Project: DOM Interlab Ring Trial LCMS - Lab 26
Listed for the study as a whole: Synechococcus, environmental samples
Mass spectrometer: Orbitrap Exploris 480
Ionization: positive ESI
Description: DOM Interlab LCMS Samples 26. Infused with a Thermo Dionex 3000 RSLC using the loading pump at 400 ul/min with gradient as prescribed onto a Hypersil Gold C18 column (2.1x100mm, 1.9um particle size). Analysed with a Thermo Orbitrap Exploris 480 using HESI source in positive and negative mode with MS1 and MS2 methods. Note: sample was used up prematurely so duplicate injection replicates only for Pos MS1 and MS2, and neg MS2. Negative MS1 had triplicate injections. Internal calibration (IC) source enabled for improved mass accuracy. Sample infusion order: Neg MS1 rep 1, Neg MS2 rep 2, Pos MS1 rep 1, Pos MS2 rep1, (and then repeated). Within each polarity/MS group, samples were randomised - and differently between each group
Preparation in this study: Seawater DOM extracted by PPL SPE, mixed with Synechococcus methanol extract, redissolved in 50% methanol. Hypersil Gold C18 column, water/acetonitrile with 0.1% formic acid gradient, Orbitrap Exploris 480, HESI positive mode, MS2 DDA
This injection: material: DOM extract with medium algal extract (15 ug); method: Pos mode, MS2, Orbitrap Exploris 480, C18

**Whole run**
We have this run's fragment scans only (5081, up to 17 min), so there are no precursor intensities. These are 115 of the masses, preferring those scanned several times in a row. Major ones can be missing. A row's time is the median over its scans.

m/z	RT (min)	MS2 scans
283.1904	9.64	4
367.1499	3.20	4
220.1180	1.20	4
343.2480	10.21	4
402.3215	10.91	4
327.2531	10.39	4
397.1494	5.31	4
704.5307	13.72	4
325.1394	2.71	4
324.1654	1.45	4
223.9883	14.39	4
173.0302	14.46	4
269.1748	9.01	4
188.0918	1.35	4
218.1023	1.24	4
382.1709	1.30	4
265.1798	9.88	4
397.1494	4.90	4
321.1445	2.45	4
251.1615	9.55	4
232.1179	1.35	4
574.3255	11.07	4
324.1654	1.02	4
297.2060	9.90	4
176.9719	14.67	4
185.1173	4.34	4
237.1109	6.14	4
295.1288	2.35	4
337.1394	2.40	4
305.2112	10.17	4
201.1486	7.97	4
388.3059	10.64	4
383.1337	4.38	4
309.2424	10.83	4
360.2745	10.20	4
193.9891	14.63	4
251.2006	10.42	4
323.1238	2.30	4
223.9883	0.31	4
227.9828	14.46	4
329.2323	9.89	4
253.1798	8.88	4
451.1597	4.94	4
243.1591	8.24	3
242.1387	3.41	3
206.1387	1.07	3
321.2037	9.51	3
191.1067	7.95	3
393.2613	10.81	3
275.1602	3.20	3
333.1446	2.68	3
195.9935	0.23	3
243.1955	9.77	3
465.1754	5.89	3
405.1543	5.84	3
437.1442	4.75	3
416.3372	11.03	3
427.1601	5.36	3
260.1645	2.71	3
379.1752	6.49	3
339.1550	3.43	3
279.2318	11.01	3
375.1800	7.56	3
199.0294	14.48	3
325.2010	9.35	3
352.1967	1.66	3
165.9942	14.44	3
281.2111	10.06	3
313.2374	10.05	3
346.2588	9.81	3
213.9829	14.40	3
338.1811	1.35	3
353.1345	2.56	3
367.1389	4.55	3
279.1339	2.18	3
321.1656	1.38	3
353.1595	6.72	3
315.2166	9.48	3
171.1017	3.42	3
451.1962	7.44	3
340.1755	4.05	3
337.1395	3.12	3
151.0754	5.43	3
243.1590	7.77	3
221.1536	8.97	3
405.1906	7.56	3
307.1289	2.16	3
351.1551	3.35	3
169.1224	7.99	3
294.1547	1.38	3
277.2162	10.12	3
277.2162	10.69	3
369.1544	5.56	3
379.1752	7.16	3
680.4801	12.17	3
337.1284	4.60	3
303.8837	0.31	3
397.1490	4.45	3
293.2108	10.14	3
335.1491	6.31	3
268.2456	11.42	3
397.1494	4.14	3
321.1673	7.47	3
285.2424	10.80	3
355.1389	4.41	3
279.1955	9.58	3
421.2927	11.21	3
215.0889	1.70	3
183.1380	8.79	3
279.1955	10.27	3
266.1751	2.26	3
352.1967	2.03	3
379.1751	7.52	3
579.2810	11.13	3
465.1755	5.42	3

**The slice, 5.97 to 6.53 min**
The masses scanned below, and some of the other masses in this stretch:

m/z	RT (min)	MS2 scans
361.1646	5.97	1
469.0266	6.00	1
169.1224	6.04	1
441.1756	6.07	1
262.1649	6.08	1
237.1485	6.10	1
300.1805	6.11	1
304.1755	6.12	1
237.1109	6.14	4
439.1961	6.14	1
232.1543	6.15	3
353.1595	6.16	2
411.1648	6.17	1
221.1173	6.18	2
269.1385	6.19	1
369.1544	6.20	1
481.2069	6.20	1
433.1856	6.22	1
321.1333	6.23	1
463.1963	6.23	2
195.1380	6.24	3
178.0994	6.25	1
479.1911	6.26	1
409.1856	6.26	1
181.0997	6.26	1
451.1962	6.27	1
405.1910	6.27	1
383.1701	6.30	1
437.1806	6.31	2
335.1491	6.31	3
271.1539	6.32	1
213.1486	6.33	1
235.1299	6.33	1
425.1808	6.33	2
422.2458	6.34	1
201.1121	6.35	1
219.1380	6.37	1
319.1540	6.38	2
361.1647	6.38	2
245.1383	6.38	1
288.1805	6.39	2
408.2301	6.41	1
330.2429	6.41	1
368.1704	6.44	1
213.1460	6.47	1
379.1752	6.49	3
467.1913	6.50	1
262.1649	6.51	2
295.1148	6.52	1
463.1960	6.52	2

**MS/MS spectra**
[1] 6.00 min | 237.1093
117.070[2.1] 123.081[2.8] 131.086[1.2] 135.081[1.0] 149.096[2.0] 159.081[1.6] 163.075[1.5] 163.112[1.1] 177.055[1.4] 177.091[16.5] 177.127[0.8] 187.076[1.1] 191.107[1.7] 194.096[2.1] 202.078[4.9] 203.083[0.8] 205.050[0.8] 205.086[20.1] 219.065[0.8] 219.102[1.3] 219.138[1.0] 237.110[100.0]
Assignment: Composition C11H18NaO4+; not identified further. Another ion of the same compound would help confirm this.

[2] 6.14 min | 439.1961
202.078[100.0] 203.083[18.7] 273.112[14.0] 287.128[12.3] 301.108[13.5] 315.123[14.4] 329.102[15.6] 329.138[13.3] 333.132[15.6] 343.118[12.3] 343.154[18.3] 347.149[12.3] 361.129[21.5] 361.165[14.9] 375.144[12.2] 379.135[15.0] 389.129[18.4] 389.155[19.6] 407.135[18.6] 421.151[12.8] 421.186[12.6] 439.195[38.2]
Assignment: Ion formula probably C22H31O9+. Another ion of the same compound would help confirm this.
Fragment ions: m/z 273.112 C16H17O4+; m/z 287.128 C17H19O4+; m/z 329.138 C19H21O5+; m/z 343.118 C19H19O6+; m/z 343.154 C20H23O5+; m/z 347.149 C19H23O6+ (loss of C3H8O3); m/z 361.129 C19H21O7+; m/z 361.165 C20H25O6+ (loss of C2H6O3); m/z 375.144 C20H23O7+; m/z 421.186 C22H29O8+ (loss of H2O); m/z 439.195 C22H31O9+ precursor

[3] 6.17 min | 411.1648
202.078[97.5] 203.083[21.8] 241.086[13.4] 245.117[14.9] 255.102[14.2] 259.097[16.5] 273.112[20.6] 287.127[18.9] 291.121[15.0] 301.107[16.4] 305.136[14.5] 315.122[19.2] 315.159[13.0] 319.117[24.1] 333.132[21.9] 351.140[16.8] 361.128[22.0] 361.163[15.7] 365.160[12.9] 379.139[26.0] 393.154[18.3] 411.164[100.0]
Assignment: Ion C20H27O9+, likely [M+H]+ of C20H26O9; structure open.
Fragment ions: m/z 245.117 C15H17O3+; m/z 259.097 C15H15O4+; m/z 273.112 C16H17O4+; m/z 287.127 C17H19O4+; m/z 301.107 C17H17O5+; m/z 315.122 C18H19O5+; m/z 315.159 C19H23O4+ (loss of CH4O5); m/z 361.128 C19H21O7+; m/z 365.160 C19H25O7+ (loss of CH2O2); m/z 379.139 C19H23O8+ (loss of CH4O); m/z 393.154 C20H25O8+ (loss of H2O); m/z 411.164 C20H27O9+ precursor

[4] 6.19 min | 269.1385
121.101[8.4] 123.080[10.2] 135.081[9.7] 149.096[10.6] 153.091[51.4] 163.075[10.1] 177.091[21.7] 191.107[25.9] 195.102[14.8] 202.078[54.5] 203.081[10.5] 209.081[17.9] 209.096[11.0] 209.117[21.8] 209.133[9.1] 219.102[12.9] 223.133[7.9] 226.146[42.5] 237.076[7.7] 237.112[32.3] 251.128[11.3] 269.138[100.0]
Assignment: Ion C14H21O5+, likely [M+H]+ of C14H20O5; structure open.
Fragment ions: m/z 121.101 C9H13+; m/z 123.080 C8H11O+; m/z 135.081 C9H11O+; m/z 149.096 C10H13O+; m/z 153.091 C9H13O2+; m/z 163.075 C10H11O2+; m/z 177.091 C11H13O2+ (loss of C3H8O3); m/z 191.107 C12H15O2+ (loss of C2H6O3); m/z 195.102 C11H15O3+ (loss of C3H6O2); m/z 209.081 C11H13O4+ (loss of C3H8O); m/z 209.117 C12H17O3+ (loss of C2H4O2); m/z 219.102 C13H15O3+; m/z 223.133 C13H19O3+ (loss of CH2O2); m/z 237.112 C13H17O4+ (loss of CH4O); m/z 251.128 C14H19O4+ (loss of H2O); m/z 269.138 C14H21O5+ precursor

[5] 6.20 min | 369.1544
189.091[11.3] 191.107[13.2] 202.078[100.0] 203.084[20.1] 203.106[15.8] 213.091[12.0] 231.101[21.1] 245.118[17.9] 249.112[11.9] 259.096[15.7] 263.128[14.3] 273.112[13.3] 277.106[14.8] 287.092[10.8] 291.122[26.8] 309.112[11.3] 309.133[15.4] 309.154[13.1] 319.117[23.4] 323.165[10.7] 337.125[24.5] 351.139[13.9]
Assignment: Ion C18H25O8+, likely [M+H]+ of C18H24O8; structure open.
Fragment ions: m/z 189.091 C12H13O2+; m/z 191.107 C12H15O2+; m/z 203.106 C13H15O2+; m/z 231.101 C14H15O3+; m/z 245.118 C15H17O3+; m/z 249.112 C14H17O4+; m/z 259.096 C15H15O4+; m/z 263.128 C15H19O4+; m/z 273.112 C16H17O4+; m/z 287.092 C16H15O5+; m/z 291.122 C16H19O5+ (loss of C2H6O3); m/z 309.133 C16H21O6+ (loss of C2H4O2); m/z 319.117 C17H19O6+

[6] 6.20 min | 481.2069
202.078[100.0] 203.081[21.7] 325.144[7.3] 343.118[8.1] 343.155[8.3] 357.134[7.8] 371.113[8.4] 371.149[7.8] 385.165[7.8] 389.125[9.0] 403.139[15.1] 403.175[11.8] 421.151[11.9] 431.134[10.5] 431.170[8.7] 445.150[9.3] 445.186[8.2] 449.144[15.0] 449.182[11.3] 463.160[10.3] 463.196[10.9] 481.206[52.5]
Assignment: Ion formula probably C24H33O10+. Another ion of the same compound would help confirm this.
Fragment ions: m/z 343.155 C20H23O5+; m/z 371.149 C21H23O6+; m/z 385.165 C22H25O6+; m/z 403.139 C21H23O8+; m/z 403.175 C22H27O7+ (loss of C2H6O3); m/z 431.170 C23H27O8+; m/z 445.186 C24H29O8+ (loss of 2 H2O); m/z 463.196 C24H31O9+ (loss of H2O); m/z 481.206 C24H33O10+ precursor

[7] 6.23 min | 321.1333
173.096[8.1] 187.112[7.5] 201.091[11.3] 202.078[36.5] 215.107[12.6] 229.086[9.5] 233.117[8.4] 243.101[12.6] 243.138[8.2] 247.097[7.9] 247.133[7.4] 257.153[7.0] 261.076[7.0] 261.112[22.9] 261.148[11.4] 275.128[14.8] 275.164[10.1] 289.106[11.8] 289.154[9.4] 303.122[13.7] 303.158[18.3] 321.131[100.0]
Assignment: Precursor loses H2O to 303.122, CH2O2 to 275.128, C2H4O2 to 261.112, C2H2O3 to 247.133.

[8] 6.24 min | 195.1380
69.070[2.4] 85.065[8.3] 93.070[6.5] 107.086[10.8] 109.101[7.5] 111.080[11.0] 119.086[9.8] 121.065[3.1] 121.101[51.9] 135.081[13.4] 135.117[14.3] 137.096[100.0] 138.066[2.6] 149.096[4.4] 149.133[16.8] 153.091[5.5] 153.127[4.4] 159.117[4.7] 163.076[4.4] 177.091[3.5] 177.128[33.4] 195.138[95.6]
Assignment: Composition C12H19O2+; not identified further.
Fragment ions: m/z 85.065 C5H9O+; m/z 93.070 C7H9+; m/z 107.086 C8H11+ (loss of C4H8O2); m/z 109.101 C8H13+ (loss of C4H6O2); m/z 111.080 C7H11O+ (loss of C5H8O); m/z 119.086 C9H11+ (loss of C3H8O2); m/z 121.101 C9H13+ (loss of C3H6O2); m/z 135.081 C9H11O+ (loss of C3H8O); m/z 135.117 C10H15+ (loss of C2H4O2); m/z 137.096 C9H13O+ (loss of C3H6O); m/z 149.096 C10H13O+ (loss of C2H6O); m/z 149.133 C11H17+ (loss of CH2O2); m/z 153.091 C9H13O2+ (loss of C3H6); m/z 153.127 C10H17O+ (loss of C2H2O); m/z 159.117 C12H15+ (loss of 2 H2O); m/z 177.128 C12H17O+ (loss of H2O); m/z 195.138 C12H19O2+ precursor

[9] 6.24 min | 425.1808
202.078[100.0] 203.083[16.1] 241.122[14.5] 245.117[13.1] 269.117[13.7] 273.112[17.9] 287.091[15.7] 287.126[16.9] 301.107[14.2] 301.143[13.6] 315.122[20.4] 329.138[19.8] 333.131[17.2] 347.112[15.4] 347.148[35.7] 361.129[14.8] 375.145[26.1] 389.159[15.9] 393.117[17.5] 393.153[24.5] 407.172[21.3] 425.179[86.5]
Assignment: Ion C21H29O9+, likely [M+H]+ of C21H28O9; structure open.
Fragment ions: m/z 241.122 C16H17O2+; m/z 245.117 C15H17O3+; m/z 273.112 C16H17O4+; m/z 301.143 C18H21O4+; m/z 315.122 C18H19O5+; m/z 329.138 C19H21O5+; m/z 347.112 C18H19O7+; m/z 347.148 C19H23O6+ (loss of C2H6O3); m/z 361.129 C19H21O7+; m/z 375.145 C20H23O7+; m/z 389.159 C21H25O7+ (loss of 2 H2O); m/z 425.179 C21H29O9+ precursor

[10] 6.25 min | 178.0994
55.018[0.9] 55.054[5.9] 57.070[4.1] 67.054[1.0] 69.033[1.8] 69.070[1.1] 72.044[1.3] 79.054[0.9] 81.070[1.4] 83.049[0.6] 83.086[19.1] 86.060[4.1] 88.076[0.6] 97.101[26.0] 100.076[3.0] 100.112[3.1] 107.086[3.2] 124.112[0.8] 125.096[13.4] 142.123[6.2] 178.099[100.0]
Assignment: Ion C8H17ClNO+, likely [M+H]+ of C8H16ClNO; structure open.
Candidates for C8H16ClNO [M+H]+, with the chance of each: 18% 8-chlorooctanamide, NC(=O)CCCCCCCCl; 6% 3-chlorooctanamide, CCCCCC(Cl)CC(N)=O; 76% something else
Fragment ions: m/z 55.054 C4H7+; m/z 57.070 C4H9+; m/z 69.033 C4H5O+; m/z 69.070 C5H9+; m/z 72.044 C3H6NO+; m/z 81.070 C6H9+; m/z 83.086 C6H11+ (loss of C2H6ClNO); m/z 86.060 C4H8NO+ (loss of C4H9Cl); m/z 97.101 C7H13+ (loss of CH4ClNO); m/z 100.076 C5H10NO+ (loss of C3H7Cl); m/z 100.112 C6H14N+ (loss of C2H3ClO); m/z 142.123 C8H16NO+ (loss of HCl); m/z 178.099 C8H17ClNO+ precursor

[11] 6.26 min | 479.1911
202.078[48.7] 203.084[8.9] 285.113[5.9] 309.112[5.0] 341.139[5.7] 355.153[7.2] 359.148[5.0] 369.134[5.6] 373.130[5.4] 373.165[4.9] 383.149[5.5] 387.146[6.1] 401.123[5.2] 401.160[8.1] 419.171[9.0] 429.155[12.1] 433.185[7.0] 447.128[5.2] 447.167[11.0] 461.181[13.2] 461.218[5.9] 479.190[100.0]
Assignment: Ion formula probably C24H31O10+.
Fragment ions: m/z 285.113 C17H17O4+; m/z 341.139 C20H21O5+; m/z 355.153 C21H23O5+; m/z 359.148 C20H23O6+; m/z 369.134 C21H21O6+; m/z 373.165 C21H25O6+; m/z 383.149 C22H23O6+; m/z 401.123 C21H21O8+; m/z 401.160 C22H25O7+ (loss of C2H6O3); m/z 419.171 C22H27O8+ (loss of C2H4O2); m/z 429.155 C23H25O8+; m/z 433.185 C23H29O8+ (loss of CH2O2); m/z 461.181 C24H29O9+ (loss of H2O); m/z 479.190 C24H31O10+ precursor

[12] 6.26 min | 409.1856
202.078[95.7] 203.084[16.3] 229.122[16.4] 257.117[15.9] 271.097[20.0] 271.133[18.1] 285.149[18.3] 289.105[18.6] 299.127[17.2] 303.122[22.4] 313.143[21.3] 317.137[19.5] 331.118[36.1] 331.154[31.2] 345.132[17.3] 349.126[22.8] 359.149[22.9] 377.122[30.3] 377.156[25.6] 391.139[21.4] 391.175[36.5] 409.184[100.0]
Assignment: Ion C21H29O8+, likely [M+H]+ of C21H28O8; structure open.
Fragment ions: m/z 229.122 C15H17O2+; m/z 257.117 C16H17O3+; m/z 271.133 C17H19O3+; m/z 285.149 C18H21O3+; m/z 299.127 C18H19O4+; m/z 303.122 C17H19O5+; m/z 313.143 C19H21O4+; m/z 331.118 C18H19O6+; m/z 331.154 C19H23O5+ (loss of C2H6O3); m/z 345.132 C19H21O6+; m/z 359.149 C20H23O6+; m/z 391.175 C21H27O7+ (loss of H2O); m/z 409.184 C21H29O8+ precursor

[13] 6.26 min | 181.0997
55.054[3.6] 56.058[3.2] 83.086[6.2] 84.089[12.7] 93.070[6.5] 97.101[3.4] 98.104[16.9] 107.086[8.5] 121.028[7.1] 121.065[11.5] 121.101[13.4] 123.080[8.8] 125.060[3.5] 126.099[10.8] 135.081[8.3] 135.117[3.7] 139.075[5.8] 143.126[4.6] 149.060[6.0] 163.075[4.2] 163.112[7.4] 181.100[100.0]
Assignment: By mass alone: 107.086 C8H11+, 93.070 C7H9+, 55.054 C4H7+.

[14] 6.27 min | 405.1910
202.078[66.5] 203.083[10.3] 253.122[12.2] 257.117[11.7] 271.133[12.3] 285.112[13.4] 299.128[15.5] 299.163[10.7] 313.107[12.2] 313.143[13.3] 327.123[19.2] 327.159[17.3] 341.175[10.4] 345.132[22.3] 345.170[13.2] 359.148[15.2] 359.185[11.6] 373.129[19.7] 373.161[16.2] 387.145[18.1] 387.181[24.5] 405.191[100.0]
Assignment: Composition C22H29O7+; not identified further.
Fragment ions: m/z 253.122 C17H17O2+; m/z 257.117 C16H17O3+; m/z 271.133 C17H19O3+; m/z 285.112 C17H17O4+; m/z 299.128 C18H19O4+; m/z 299.163 C19H23O3+; m/z 313.143 C19H21O4+ (loss of C3H8O3); m/z 327.123 C19H19O5+; m/z 327.159 C20H23O4+ (loss of C2H6O3); m/z 341.175 C21H25O4+ (loss of CH2O2 + H2O); m/z 345.132 C19H21O6+ (loss of C3H8O); m/z 345.170 C20H25O5+ (loss of C2H4O2); m/z 359.148 C20H23O6+ (loss of C2H6O); m/z 359.185 C21H27O5+ (loss of CH2O2); m/z 387.181 C22H27O6+ (loss of H2O); m/z 405.191 C22H29O7+ precursor

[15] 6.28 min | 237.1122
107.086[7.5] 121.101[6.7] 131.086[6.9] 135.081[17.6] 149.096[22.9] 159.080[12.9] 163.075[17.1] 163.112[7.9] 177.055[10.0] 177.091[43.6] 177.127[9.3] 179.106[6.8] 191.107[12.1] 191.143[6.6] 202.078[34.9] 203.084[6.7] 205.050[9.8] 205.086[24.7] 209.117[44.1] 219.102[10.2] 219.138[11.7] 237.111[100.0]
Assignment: Composition C13H17O4+; not identified further.
Fragment ions: m/z 107.086 C8H11+; m/z 121.101 C9H13+; m/z 131.086 C10H11+; m/z 135.081 C9H11O+; m/z 149.096 C10H13O+ (loss of C3H4O3); m/z 159.080 C11H11O+ (loss of C2H6O3); m/z 163.075 C10H11O2+ (loss of C3H6O2); m/z 163.112 C11H15O+ (loss of C2H2O3); m/z 177.055 C10H9O3+ (loss of C3H8O); m/z 177.091 C11H13O2+ (loss of C2H4O2); m/z 179.106 C11H15O2+ (loss of C2H2O2); m/z 191.107 C12H15O2+ (loss of CH2O2); m/z 205.086 C12H13O3+ (loss of CH4O); m/z 209.117 C12H17O3+ (loss of CO); m/z 219.102 C13H15O3+ (loss of H2O); m/z 237.111 C13H17O4+ precursor

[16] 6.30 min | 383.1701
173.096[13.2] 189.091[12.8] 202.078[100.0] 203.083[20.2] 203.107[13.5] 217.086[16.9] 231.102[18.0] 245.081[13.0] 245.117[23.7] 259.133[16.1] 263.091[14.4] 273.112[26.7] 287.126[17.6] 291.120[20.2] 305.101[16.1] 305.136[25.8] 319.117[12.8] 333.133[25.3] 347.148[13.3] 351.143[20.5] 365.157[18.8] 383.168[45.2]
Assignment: Ion C19H27O8+, likely [M+H]+ of C19H26O8; structure open.
Fragment ions: m/z 173.096 C12H13O+; m/z 189.091 C12H13O2+; m/z 203.107 C13H15O2+; m/z 217.086 C13H13O3+; m/z 231.102 C14H15O3+; m/z 245.117 C15H17O3+; m/z 259.133 C16H19O3+; m/z 263.091 C14H15O5+; m/z 273.112 C16H17O4+; m/z 305.101 C16H17O6+; m/z 319.117 C17H19O6+; m/z 333.133 C18H21O6+; m/z 347.148 C19H23O6+ (loss of 2 H2O); m/z 351.143 C18H23O7+ (loss of CH4O); m/z 383.168 C19H27O8+ precursor

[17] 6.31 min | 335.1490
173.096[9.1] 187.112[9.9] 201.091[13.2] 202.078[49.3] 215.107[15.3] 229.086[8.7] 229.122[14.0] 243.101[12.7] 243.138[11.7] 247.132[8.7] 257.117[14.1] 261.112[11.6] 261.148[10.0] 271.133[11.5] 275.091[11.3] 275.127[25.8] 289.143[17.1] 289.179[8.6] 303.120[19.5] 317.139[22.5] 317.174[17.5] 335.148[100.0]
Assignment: Composition C18H23O6+; not identified further.
Fragment ions: m/z 173.096 C12H13O+; m/z 187.112 C13H15O+; m/z 201.091 C13H13O2+; m/z 215.107 C14H15O2+; m/z 229.086 C14H13O3+; m/z 229.122 C15H17O2+; m/z 243.101 C15H15O3+ (loss of C3H8O3); m/z 243.138 C16H19O2+ (loss of C2H4O4); m/z 247.132 C15H19O3+ (loss of C3H4O3); m/z 257.117 C16H17O3+ (loss of C2H6O3); m/z 261.112 C15H17O4+ (loss of C3H6O2); m/z 261.148 C16H21O3+ (loss of C2H2O3); m/z 271.133 C17H19O3+ (loss of CH2O2 + H2O); m/z 275.091 C15H15O5+ (loss of C3H8O); m/z 275.127 C16H19O4+ (loss of C2H4O2); m/z 289.143 C17H21O4+ (loss of CH2O2); m/z 317.139 C18H21O5+ (loss of H2O); m/z 335.148 C18H23O6+ precursor

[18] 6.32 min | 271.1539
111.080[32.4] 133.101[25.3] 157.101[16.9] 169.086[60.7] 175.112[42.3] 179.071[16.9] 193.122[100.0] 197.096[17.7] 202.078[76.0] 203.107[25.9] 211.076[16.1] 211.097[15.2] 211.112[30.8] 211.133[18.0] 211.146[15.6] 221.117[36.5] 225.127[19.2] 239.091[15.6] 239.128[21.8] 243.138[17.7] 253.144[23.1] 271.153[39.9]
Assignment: Ion C14H23O5+, likely [M+H]+ of C14H22O5; structure open.
Fragment ions: m/z 111.080 C7H11O+; m/z 133.101 C10H13+; m/z 157.101 C12H13+; m/z 169.086 C9H13O3+; m/z 175.112 C12H15O+; m/z 193.122 C12H17O2+ (loss of C2H6O3); m/z 203.107 C13H15O2+; m/z 211.097 C11H15O4+ (loss of C3H8O); m/z 211.133 C12H19O3+ (loss of C2H4O2); m/z 221.117 C13H17O3+; m/z 239.128 C13H19O4+ (loss of CH4O); m/z 253.144 C14H21O4+ (loss of H2O); m/z 271.153 C14H23O5+ precursor

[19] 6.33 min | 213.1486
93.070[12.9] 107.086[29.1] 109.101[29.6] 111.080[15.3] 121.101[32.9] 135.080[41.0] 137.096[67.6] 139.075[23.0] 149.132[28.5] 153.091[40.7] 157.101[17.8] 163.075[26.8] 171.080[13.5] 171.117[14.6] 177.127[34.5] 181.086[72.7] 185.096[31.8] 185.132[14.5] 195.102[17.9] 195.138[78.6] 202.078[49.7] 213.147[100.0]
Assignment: Precursor loses H2O to 195.138, 2 H2O to 177.127, CH2O2 + H2O to 149.132. By mass alone: 153.091 C9H13O2+, 149.132 C11H17+, 139.075 C8H11O2+, 137.096 C9H13O+, 121.101 C9H13+, 111.080 C7H11O+, 109.101 C8H13+, 107.086 C8H11+, 93.070 C7H9+.

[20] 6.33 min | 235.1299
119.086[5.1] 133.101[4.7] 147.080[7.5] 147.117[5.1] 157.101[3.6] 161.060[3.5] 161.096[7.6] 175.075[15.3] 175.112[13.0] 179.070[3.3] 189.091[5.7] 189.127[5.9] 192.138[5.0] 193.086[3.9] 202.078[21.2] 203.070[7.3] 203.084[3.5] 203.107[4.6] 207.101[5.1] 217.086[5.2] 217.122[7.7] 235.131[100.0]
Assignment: Composition C12H20NaO3+; not identified further. Another ion of the same compound would help confirm this.

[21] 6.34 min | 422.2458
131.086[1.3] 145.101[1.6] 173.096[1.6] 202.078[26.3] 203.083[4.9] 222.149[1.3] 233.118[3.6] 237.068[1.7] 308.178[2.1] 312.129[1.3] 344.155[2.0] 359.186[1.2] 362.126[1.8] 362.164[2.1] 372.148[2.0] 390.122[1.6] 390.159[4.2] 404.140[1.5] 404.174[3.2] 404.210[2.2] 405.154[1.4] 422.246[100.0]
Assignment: Candidate ion formulas, none certain: C23H37NO4P+ 0.12. By mass alone: 145.101 C11H13+.

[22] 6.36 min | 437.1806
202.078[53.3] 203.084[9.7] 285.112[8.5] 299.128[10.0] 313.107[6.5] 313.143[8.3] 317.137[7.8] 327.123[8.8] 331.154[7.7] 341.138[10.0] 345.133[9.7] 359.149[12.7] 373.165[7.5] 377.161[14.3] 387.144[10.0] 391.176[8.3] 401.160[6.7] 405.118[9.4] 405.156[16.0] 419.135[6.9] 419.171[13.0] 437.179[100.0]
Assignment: Ion C22H29O9+, likely [M+H]+ of C22H28O9; structure open.
Fragment ions: m/z 285.112 C17H17O4+; m/z 299.128 C18H19O4+; m/z 313.143 C19H21O4+; m/z 327.123 C19H19O5+; m/z 331.154 C19H23O5+; m/z 341.138 C20H21O5+; m/z 345.133 C19H21O6+ (loss of C3H8O3); m/z 359.149 C20H23O6+ (loss of C2H6O3); m/z 373.165 C21H25O6+ (loss of CH2O2 + H2O); m/z 377.161 C20H25O7+ (loss of C2H4O2); m/z 387.144 C21H23O7+; m/z 391.176 C21H27O7+ (loss of CH2O2); m/z 401.160 C22H25O7+ (loss of 2 H2O); m/z 419.171 C22H27O8+ (loss of H2O); m/z 437.179 C22H29O9+ precursor

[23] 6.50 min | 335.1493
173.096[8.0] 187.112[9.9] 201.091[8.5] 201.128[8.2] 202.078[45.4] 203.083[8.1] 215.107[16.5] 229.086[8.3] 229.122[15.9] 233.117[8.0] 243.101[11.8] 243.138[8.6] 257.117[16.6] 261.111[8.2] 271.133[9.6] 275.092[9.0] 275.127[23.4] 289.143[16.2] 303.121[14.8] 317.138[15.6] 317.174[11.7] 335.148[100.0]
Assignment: Composition C18H23O6+; not identified further.
Fragment ions: m/z 173.096 C12H13O+; m/z 187.112 C13H15O+; m/z 201.091 C13H13O2+; m/z 201.128 C14H17O+; m/z 215.107 C14H15O2+; m/z 229.086 C14H13O3+; m/z 229.122 C15H17O2+; m/z 233.117 C14H17O3+; m/z 243.101 C15H15O3+ (loss of C3H8O3); m/z 243.138 C16H19O2+ (loss of C2H4O4); m/z 257.117 C16H17O3+ (loss of C2H6O3); m/z 261.111 C15H17O4+ (loss of C3H6O2); m/z 271.133 C17H19O3+ (loss of CH2O2 + H2O); m/z 275.092 C15H15O5+ (loss of C3H8O); m/z 275.127 C16H19O4+ (loss of C2H4O2); m/z 289.143 C17H21O4+ (loss of CH2O2); m/z 317.138 C18H21O5+ (loss of H2O); m/z 335.148 C18H23O6+ precursor

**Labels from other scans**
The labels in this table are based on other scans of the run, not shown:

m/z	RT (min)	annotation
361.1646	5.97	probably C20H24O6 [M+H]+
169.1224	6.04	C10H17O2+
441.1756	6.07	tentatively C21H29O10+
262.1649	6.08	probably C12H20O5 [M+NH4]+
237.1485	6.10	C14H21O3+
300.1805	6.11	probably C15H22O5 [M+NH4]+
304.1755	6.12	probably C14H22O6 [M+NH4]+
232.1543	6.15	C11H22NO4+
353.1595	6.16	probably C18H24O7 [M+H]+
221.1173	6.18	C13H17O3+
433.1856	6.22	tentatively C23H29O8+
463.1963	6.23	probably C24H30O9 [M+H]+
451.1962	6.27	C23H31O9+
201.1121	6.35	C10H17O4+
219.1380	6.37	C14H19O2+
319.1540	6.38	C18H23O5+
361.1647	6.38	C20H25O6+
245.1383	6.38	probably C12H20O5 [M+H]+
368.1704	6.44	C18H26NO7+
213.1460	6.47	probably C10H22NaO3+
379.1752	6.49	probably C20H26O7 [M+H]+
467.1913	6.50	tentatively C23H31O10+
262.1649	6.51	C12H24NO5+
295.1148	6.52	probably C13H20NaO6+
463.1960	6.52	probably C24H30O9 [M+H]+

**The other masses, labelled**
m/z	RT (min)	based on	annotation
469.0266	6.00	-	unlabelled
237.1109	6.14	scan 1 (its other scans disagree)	probably C11H18NaO4+
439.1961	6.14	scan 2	tentatively C22H31O9+
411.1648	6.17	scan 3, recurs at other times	probably C20H26O9 [M+H]+ (perhaps background, or a peak's tail)
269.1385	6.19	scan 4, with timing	probably [M+H-H2O]+ of the molecule that gives 304.1755 (C14H22O6)
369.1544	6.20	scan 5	probably C18H24O8 [M+H]+
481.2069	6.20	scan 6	tentatively C24H33O10+
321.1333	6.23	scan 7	unlabelled
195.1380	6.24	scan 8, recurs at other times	C12H19O2+ (perhaps background, or a peak's tail)
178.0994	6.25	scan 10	probably C8H16ClNO [M+H]+
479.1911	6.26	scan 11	tentatively C24H31O10+
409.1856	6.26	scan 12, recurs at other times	probably C21H28O8 [M+H]+ (perhaps background, or a peak's tail)
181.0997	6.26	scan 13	unlabelled
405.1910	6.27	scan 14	C22H29O7+
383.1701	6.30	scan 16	probably C19H26O8 [M+H]+
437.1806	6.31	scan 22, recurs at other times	probably C22H28O9 [M+H]+ (perhaps background, or a peak's tail)
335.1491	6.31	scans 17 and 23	C18H23O6+
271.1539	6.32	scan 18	probably C14H22O5 [M+H]+
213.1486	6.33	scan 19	unlabelled
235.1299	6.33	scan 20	probably C12H20NaO3+
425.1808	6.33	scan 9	probably C21H28O9 [M+H]+
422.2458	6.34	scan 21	unlabelled
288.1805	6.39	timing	probably [M+NH4]+ of the molecule that gives 271.1539 (C14H22O5)
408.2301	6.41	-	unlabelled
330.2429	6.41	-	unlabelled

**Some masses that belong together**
- At 6.12 min, 2 masses probably come from one molecule, C14H22O6: 304.1755 [M+NH4]+ and 269.1385 [M+H-H2O]+.
- At 6.32 min, 2 masses probably come from one molecule, C14H22O5: 271.1539 [M+H]+ and 288.1805 [M+NH4]+.